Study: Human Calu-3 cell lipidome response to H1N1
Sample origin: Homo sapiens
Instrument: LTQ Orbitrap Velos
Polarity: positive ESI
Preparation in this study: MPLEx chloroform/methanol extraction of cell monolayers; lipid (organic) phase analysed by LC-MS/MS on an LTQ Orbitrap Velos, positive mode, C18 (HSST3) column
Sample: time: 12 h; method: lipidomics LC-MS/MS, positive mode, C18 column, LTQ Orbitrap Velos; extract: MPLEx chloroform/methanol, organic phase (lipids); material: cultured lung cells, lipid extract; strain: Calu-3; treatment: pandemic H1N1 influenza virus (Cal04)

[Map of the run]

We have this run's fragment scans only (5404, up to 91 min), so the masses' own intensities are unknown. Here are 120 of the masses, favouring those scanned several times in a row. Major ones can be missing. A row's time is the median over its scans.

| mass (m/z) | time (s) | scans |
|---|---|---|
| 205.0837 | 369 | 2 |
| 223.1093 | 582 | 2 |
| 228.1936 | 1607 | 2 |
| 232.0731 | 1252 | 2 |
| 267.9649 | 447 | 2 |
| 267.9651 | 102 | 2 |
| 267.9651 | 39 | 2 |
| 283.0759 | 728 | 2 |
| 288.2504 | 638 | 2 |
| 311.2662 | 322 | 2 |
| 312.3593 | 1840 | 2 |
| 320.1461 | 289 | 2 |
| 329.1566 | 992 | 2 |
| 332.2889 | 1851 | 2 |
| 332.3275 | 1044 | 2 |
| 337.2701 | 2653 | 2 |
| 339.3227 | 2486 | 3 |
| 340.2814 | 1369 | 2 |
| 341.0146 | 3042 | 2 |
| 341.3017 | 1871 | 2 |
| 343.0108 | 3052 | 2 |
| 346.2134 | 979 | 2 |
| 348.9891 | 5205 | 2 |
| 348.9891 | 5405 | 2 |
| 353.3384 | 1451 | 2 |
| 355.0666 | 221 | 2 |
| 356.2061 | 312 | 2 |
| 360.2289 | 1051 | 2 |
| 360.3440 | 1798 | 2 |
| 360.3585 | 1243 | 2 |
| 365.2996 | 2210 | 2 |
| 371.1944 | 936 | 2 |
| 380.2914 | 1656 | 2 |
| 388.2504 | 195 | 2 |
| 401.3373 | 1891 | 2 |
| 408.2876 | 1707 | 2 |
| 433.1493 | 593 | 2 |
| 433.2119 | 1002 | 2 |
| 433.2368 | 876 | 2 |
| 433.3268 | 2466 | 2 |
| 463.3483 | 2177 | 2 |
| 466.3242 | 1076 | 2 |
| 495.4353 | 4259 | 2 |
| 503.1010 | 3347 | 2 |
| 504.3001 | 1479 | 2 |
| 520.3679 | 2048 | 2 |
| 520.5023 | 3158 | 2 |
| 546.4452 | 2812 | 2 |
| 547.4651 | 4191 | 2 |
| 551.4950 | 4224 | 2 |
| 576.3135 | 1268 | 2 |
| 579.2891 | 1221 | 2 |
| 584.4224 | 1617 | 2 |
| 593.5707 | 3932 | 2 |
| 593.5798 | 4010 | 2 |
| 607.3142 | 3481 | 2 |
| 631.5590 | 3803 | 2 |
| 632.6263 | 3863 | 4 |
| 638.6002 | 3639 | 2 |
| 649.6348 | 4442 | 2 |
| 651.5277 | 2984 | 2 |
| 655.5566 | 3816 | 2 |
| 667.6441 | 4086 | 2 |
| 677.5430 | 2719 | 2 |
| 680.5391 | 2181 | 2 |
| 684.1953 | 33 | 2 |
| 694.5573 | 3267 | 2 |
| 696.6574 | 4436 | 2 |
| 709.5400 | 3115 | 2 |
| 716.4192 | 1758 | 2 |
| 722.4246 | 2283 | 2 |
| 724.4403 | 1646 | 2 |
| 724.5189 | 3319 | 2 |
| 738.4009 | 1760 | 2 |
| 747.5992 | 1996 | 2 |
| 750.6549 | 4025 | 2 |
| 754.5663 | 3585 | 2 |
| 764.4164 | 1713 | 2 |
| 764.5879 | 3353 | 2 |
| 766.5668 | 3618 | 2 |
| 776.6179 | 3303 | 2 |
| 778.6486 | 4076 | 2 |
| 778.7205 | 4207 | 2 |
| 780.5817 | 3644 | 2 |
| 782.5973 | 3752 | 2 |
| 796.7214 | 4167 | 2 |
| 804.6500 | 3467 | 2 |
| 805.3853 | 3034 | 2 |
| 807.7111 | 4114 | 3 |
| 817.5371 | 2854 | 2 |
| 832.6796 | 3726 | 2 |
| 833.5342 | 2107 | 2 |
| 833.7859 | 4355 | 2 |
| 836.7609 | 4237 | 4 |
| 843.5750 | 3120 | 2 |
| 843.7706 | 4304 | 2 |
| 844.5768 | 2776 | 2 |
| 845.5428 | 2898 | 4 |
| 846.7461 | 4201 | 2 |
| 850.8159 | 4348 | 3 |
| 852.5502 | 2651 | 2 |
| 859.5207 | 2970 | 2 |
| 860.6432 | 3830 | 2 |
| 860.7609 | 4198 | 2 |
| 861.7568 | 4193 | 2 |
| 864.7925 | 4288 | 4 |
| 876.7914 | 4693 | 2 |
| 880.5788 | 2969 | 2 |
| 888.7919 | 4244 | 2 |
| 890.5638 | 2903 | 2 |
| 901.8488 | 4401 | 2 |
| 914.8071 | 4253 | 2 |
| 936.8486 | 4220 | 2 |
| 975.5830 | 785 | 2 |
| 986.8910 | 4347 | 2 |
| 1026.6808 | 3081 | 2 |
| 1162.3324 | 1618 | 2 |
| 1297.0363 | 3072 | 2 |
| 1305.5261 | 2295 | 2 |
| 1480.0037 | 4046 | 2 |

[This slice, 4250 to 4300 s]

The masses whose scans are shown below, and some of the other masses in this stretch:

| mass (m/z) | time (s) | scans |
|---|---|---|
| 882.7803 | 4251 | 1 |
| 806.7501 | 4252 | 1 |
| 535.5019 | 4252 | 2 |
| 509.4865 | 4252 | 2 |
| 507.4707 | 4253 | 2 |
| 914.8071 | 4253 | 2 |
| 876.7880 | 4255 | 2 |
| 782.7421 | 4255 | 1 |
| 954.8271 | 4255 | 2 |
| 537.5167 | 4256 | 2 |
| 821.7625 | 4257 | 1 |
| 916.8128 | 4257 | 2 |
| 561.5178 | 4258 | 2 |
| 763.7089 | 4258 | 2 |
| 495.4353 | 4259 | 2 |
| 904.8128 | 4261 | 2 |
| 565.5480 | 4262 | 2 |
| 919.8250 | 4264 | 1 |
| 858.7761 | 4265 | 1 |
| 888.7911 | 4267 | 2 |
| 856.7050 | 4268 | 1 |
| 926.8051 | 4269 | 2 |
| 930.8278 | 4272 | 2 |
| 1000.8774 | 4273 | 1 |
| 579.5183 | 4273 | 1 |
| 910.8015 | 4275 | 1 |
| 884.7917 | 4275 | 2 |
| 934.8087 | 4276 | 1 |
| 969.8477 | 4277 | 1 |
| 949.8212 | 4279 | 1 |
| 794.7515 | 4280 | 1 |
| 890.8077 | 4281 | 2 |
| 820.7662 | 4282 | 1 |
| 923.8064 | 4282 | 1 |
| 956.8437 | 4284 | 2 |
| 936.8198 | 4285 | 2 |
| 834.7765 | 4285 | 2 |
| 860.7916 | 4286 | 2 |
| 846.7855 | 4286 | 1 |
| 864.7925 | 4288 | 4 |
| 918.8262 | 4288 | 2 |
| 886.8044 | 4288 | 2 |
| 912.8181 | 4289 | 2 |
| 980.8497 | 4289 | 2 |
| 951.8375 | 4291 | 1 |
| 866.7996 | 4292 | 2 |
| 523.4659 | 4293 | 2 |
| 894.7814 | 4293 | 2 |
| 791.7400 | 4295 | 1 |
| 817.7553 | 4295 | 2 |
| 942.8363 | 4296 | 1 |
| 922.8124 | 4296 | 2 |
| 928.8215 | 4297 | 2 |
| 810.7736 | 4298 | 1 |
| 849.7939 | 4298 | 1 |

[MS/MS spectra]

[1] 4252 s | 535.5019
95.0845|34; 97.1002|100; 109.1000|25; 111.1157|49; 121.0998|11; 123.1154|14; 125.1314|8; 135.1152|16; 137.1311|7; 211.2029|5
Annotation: Ion formula probably C35H67O3+.
Annotated peaks:
  211.2029 = C14H27O+
  137.1311 = C10H17+
  135.1152 = C10H15+
  125.1314 = C9H17+
  123.1154 = C9H15+
  121.0998 = C9H13+
  111.1157 = C8H15+
  109.1000 = C8H13+
  97.1002 = C7H13+
  95.0845 = C7H11+

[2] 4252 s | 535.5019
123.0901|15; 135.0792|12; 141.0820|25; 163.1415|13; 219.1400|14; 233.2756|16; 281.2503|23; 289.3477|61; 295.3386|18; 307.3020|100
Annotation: Fragments with one fitting formula: 135.0792 C9H11O+, 123.0901 C7H11N2+. No confident formula. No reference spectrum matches.

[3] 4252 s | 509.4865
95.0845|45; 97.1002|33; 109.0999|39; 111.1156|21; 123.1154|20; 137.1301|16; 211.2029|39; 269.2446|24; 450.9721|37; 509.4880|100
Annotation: Fragments with one fitting formula: 123.1154 C9H15+, 111.1156 C8H15+, 109.0999 C8H13+, 97.1002 C7H13+, 95.0845 C7H11+. Ranked ion formulas (unconfirmed): C33H65O3+ 0.32. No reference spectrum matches.

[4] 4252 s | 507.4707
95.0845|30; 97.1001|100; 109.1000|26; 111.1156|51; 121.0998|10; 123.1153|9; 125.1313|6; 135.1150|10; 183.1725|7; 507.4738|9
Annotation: Fragments with one fitting formula: 135.1150 C10H15+, 125.1313 C9H17+, 123.1153 C9H15+, 121.0998 C9H13+, 111.1156 C8H15+, 109.1000 C8H13+, 97.1001 C7H13+, 95.0845 C7H11+. No confident formula. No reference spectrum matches.

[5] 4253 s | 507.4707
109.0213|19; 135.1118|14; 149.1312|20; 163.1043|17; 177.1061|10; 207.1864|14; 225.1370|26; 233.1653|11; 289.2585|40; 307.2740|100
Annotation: Fragments with one fitting formula: 149.1312 C11H17+, 135.1118 C5H15N2O2+. No confident formula. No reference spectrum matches.

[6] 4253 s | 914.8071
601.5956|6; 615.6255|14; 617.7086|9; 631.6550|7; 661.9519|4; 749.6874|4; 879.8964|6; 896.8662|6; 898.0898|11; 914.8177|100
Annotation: Ion formula probably C58H108NO6+.

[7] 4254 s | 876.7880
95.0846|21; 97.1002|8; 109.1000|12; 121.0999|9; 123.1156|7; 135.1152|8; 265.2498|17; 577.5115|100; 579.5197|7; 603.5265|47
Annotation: Fragments with one fitting formula: 135.1152 C10H15+, 123.1156 C9H15+, 121.0999 C9H13+, 109.1000 C8H13+, 97.1002 C7H13+, 95.0846 C7H11+. No confident formula. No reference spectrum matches.

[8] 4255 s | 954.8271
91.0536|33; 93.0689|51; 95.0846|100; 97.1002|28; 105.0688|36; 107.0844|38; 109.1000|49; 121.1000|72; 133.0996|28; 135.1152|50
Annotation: Fragments with one fitting formula: 135.1152 C10H15+, 133.0996 C10H13+, 121.1000 C9H13+, 109.1000 C8H13+, 107.0844 C8H11+, 105.0688 C8H9+, 97.1002 C7H13+, 95.0846 C7H11+, 93.0689 C7H9+, 91.0536 C7H7+. Often a marker: 91.0536 (benzyl or tropylium); isomers are possible. No confident formula. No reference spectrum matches.

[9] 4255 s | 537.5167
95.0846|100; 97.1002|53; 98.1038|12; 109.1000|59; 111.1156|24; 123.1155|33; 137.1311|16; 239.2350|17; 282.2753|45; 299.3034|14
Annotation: Fragments with one fitting formula: 137.1311 C10H17+, 123.1155 C9H15+, 111.1156 C8H15+, 109.1000 C8H13+, 97.1002 C7H13+, 95.0846 C7H11+. No confident formula. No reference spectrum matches.

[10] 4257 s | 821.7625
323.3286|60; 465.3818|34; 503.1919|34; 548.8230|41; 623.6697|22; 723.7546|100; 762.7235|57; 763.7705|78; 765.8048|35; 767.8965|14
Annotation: Ion formula probably C51H101N2O5+.

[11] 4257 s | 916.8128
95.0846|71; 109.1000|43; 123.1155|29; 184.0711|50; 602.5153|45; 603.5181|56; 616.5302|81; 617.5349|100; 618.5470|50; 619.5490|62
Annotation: Fragments with one fitting formula: 123.1155 C9H15+, 109.1000 C8H13+, 95.0846 C7H11+. No confident formula. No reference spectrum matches.

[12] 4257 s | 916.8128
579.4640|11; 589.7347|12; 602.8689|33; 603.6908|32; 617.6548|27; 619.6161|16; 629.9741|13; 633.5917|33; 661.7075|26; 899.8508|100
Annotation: Ion formula probably C58H108NO6+. What was isolated is the M+2 isotope of that ion.

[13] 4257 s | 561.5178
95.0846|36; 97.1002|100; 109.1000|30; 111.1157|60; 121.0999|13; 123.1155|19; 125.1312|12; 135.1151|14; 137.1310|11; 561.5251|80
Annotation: Ranked ion formulas (unconfirmed): C37H69O3+ 0.58. Assuming C37H69O3+: peaks explained: 137.1310 C10H17+, 135.1151 C10H15+, 125.1312 C9H17+, 123.1155 C9H15+, 121.0999 C9H13+, 111.1157 C8H15+, 109.1000 C8H13+, 97.1002 C7H13+, 95.0846 C7H11+. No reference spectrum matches.

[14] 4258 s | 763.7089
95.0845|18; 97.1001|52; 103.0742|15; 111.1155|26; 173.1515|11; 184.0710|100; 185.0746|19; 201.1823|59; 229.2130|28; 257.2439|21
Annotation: Fragments with one fitting formula: 173.1515 C10H21O2+, 111.1155 C8H15+, 103.0742 C5H11O2+, 97.1001 C7H13+, 95.0845 C7H11+. No confident formula. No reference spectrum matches.

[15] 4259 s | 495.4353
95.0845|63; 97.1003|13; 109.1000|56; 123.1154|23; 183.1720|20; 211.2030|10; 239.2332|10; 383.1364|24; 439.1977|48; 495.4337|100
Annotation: Ion formula probably C31H59O4+.
Annotated peaks:
  495.4337 = precursor
  211.2030 = C14H27O+
  183.1720 = C12H23O+
  123.1154 = C9H15+
  109.1000 = C8H13+
  97.1003 = C7H13+
  95.0845 = C7H11+

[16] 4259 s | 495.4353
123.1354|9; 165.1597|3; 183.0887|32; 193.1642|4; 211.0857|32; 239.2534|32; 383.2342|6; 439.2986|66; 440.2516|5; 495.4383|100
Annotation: The ion is C31H59O4+. A better scan would help confirm this. Some main peaks are unassigned, so the spectrum may be mixed.

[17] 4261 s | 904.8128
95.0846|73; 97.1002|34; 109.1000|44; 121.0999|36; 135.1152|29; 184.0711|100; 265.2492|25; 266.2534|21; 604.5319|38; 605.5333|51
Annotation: Fragments with one fitting formula: 135.1152 C10H15+, 121.0999 C9H13+, 109.1000 C8H13+, 97.1002 C7H13+, 95.0846 C7H11+. No confident formula. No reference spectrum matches.

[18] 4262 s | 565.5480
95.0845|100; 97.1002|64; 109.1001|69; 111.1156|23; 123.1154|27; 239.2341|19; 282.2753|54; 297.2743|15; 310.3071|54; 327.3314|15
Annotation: Fragments with one fitting formula: 123.1154 C9H15+, 111.1156 C8H15+, 109.1001 C8H13+, 97.1002 C7H13+, 95.0845 C7H11+. No confident formula. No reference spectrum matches.

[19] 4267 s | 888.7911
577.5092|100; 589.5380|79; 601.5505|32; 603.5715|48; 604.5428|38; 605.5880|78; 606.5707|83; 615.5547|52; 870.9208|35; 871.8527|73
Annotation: The ion is C56H106NO6+. A better scan would help confirm this.

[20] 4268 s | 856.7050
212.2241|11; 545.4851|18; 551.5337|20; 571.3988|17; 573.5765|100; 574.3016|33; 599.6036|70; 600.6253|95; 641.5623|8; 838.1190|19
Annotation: Ion formula probably C50H99NO7P+. A better scan would help confirm this.

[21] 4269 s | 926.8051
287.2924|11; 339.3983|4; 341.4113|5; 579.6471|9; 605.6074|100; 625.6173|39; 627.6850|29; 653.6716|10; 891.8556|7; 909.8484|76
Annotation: Ion formula probably C59H108NO6+.

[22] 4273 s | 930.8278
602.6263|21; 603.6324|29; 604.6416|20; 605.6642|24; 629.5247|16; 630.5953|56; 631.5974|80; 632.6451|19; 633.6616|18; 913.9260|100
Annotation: Ion formula probably C59H110NO6+. What was isolated is the M+2 isotope of that ion.

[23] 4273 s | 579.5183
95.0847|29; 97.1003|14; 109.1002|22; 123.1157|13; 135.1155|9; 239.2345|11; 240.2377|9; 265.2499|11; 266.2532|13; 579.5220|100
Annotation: Fragments with one fitting formula: 135.1155 C10H15+, 123.1157 C9H15+, 109.1002 C8H13+, 97.1003 C7H13+, 95.0847 C7H11+. No confident formula. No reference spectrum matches.

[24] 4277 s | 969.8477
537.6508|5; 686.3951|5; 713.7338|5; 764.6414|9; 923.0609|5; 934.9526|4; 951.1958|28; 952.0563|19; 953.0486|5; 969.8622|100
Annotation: Ion formula probably C61H113N2O6+. This ion alone may not settle the call.

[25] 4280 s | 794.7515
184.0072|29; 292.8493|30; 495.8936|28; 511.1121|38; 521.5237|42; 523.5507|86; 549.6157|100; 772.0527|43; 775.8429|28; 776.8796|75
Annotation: Ion formula probably C50H100NO5+.

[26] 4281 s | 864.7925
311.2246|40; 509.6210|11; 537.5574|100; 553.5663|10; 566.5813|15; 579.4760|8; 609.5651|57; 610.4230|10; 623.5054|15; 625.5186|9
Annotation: The ion is C54H106NO6+.

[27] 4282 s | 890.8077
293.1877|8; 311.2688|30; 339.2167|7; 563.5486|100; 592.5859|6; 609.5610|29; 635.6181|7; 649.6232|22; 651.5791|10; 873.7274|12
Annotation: Ion formula probably C56H108NO6+.

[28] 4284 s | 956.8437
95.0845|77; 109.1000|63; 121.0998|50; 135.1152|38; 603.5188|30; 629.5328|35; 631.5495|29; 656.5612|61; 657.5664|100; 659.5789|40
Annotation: Ion formula probably C61H112NO6+. What was isolated is the M+2 isotope of that ion.

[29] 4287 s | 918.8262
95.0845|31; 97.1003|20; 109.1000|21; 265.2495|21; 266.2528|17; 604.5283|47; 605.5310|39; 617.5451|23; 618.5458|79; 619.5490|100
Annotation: Fragments with one fitting formula: 109.1000 C8H13+, 97.1003 C7H13+, 95.0845 C7H11+. No confident formula. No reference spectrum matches.

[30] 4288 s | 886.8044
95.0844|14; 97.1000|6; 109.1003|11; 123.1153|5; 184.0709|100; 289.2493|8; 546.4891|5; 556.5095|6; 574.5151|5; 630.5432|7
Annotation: Fragments with one fitting formula: 109.1003 C8H13+, 97.1000 C7H13+, 95.0844 C7H11+. No confident formula. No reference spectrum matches.

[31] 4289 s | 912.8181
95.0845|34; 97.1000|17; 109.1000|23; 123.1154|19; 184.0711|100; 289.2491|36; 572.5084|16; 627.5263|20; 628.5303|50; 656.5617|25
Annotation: Fragments with one fitting formula: 123.1154 C9H15+, 109.1000 C8H13+, 97.1000 C7H13+, 95.0845 C7H11+. No confident formula. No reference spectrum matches.

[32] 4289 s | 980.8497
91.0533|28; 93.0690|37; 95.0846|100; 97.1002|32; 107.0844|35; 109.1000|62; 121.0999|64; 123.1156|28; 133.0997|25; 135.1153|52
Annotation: Fragments with one fitting formula: 135.1153 C10H15+, 133.0997 C10H13+, 123.1156 C9H15+, 121.0999 C9H13+, 109.1000 C8H13+, 107.0844 C8H11+, 97.1002 C7H13+, 95.0846 C7H11+, 93.0690 C7H9+, 91.0533 C7H7+. Often a marker: 91.0533 (benzyl or tropylium); isomers are possible. No confident formula. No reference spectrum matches.

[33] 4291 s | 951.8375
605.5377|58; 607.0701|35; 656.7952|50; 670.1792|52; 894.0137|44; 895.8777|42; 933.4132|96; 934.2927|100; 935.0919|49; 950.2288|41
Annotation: Ion formula probably C61H111N2O5+. This ion alone may not settle the call.

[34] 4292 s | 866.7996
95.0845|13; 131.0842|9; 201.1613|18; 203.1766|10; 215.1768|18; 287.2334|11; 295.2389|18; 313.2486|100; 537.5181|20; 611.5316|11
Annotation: Ion formula probably C54H106NO6+.

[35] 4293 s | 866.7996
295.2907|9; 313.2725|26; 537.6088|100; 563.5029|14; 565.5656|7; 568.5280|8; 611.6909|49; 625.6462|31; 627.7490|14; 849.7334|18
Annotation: The ion is C54H106NO6+. What was isolated is the M+2 isotope of that ion.

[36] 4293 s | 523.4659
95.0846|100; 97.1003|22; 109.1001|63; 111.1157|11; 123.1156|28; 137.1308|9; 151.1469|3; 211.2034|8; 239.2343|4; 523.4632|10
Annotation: Ion formula probably C33H63O4+.
Annotated peaks:
  523.4632 = precursor
  211.2034 = C14H27O+
  137.1308 = C10H17+
  123.1156 = C9H15+
  111.1157 = C8H15+
  109.1001 = C8H13+
  97.1003 = C7H13+
  95.0846 = C7H11+

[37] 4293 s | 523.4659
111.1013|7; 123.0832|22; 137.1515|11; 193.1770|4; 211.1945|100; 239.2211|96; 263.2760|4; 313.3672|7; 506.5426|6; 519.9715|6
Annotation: The ion is C33H63O4+. A better scan would help confirm this. Some main peaks are unassigned, so the spectrum may be mixed.

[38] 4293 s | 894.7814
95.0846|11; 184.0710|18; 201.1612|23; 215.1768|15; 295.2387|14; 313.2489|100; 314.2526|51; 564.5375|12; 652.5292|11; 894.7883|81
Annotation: Fragments with one fitting formula: 95.0846 C7H11+. No confident formula. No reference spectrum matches.

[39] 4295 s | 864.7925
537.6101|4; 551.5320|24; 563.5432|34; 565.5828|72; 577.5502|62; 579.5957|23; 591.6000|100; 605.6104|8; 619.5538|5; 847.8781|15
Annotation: The ion is C54H106NO6+. A better scan would help confirm this.

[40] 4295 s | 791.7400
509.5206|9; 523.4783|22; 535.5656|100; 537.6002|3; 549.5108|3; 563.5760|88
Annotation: Ion formula probably C51H99O5+. This ion alone may not settle the call.

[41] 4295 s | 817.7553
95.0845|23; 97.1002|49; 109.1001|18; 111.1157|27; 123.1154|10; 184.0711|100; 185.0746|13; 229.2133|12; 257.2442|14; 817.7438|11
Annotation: Fragments with one fitting formula: 123.1154 C9H15+, 111.1157 C8H15+, 109.1001 C8H13+, 97.1002 C7H13+, 95.0845 C7H11+. No confident formula. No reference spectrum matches.

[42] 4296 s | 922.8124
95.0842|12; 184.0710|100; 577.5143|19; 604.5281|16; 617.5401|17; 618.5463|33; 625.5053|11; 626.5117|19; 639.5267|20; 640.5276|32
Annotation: Fragments with one fitting formula: 95.0842 C7H11+. No confident formula. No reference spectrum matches.

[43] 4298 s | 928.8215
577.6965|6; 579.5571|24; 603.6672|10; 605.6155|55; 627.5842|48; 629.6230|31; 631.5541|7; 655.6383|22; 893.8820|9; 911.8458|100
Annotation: The ion is C59H110NO6+. A better scan would help confirm this.

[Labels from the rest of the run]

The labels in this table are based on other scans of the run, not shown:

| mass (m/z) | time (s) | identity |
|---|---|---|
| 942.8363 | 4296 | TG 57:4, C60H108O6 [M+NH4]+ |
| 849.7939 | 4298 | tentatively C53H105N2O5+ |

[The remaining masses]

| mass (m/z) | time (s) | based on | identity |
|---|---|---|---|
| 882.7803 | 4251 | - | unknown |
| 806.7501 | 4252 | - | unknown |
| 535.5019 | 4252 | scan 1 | tentatively C35H67O3+ |
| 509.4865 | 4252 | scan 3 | unknown |
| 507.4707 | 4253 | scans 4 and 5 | unknown |
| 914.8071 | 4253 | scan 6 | tentatively C58H108NO6+ |
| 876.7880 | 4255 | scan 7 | unknown |
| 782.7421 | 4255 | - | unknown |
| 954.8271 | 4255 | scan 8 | unknown |
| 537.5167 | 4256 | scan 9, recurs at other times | unknown (perhaps background, or a peak's tail) |
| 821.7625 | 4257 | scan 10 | tentatively C51H101N2O5+ |
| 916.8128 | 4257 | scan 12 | perhaps an isotope peak of C58H108NO6+ |
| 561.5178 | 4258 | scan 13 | unknown |
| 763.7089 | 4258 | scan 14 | unknown |
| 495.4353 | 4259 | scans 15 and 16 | tentatively C31H59O4+ |
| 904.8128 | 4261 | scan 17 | unknown |
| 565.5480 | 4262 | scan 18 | unknown |
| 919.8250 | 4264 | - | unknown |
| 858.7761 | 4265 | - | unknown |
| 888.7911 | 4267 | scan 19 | probably C56H106NO6+ |
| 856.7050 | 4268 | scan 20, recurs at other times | tentatively C50H99NO7P+ (perhaps background, or a peak's tail) |
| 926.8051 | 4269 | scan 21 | tentatively C59H108NO6+ |
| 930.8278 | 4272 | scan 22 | perhaps an isotope peak of C59H110NO6+ |
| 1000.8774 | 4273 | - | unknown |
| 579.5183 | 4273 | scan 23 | unknown |
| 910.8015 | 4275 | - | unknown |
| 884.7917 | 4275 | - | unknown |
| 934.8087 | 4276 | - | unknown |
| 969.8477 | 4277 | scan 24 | tentatively C61H113N2O6+ |
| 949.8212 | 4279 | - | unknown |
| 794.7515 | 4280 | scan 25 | tentatively C50H100NO5+ |
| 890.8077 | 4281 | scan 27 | tentatively C56H108NO6+ |
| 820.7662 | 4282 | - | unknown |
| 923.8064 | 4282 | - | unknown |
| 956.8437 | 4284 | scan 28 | perhaps an isotope peak of C61H112NO6+ |
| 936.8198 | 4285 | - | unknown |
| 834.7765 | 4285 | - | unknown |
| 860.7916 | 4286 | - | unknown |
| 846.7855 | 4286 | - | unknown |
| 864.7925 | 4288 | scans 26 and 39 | probably C54H106NO6+ |
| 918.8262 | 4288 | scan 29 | unknown |
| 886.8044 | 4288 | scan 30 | unknown |
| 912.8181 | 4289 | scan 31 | unknown |
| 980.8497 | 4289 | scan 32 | unknown |
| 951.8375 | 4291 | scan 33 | tentatively C61H111N2O5+ |
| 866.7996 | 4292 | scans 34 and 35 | perhaps an isotope peak of C54H106NO6+ |
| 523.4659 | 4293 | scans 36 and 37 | tentatively C33H63O4+ |
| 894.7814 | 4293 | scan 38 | unknown |
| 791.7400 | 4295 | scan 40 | tentatively C51H99O5+ |
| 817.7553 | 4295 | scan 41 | unknown |
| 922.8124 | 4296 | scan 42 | unknown |
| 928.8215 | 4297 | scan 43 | probably C59H110NO6+ |
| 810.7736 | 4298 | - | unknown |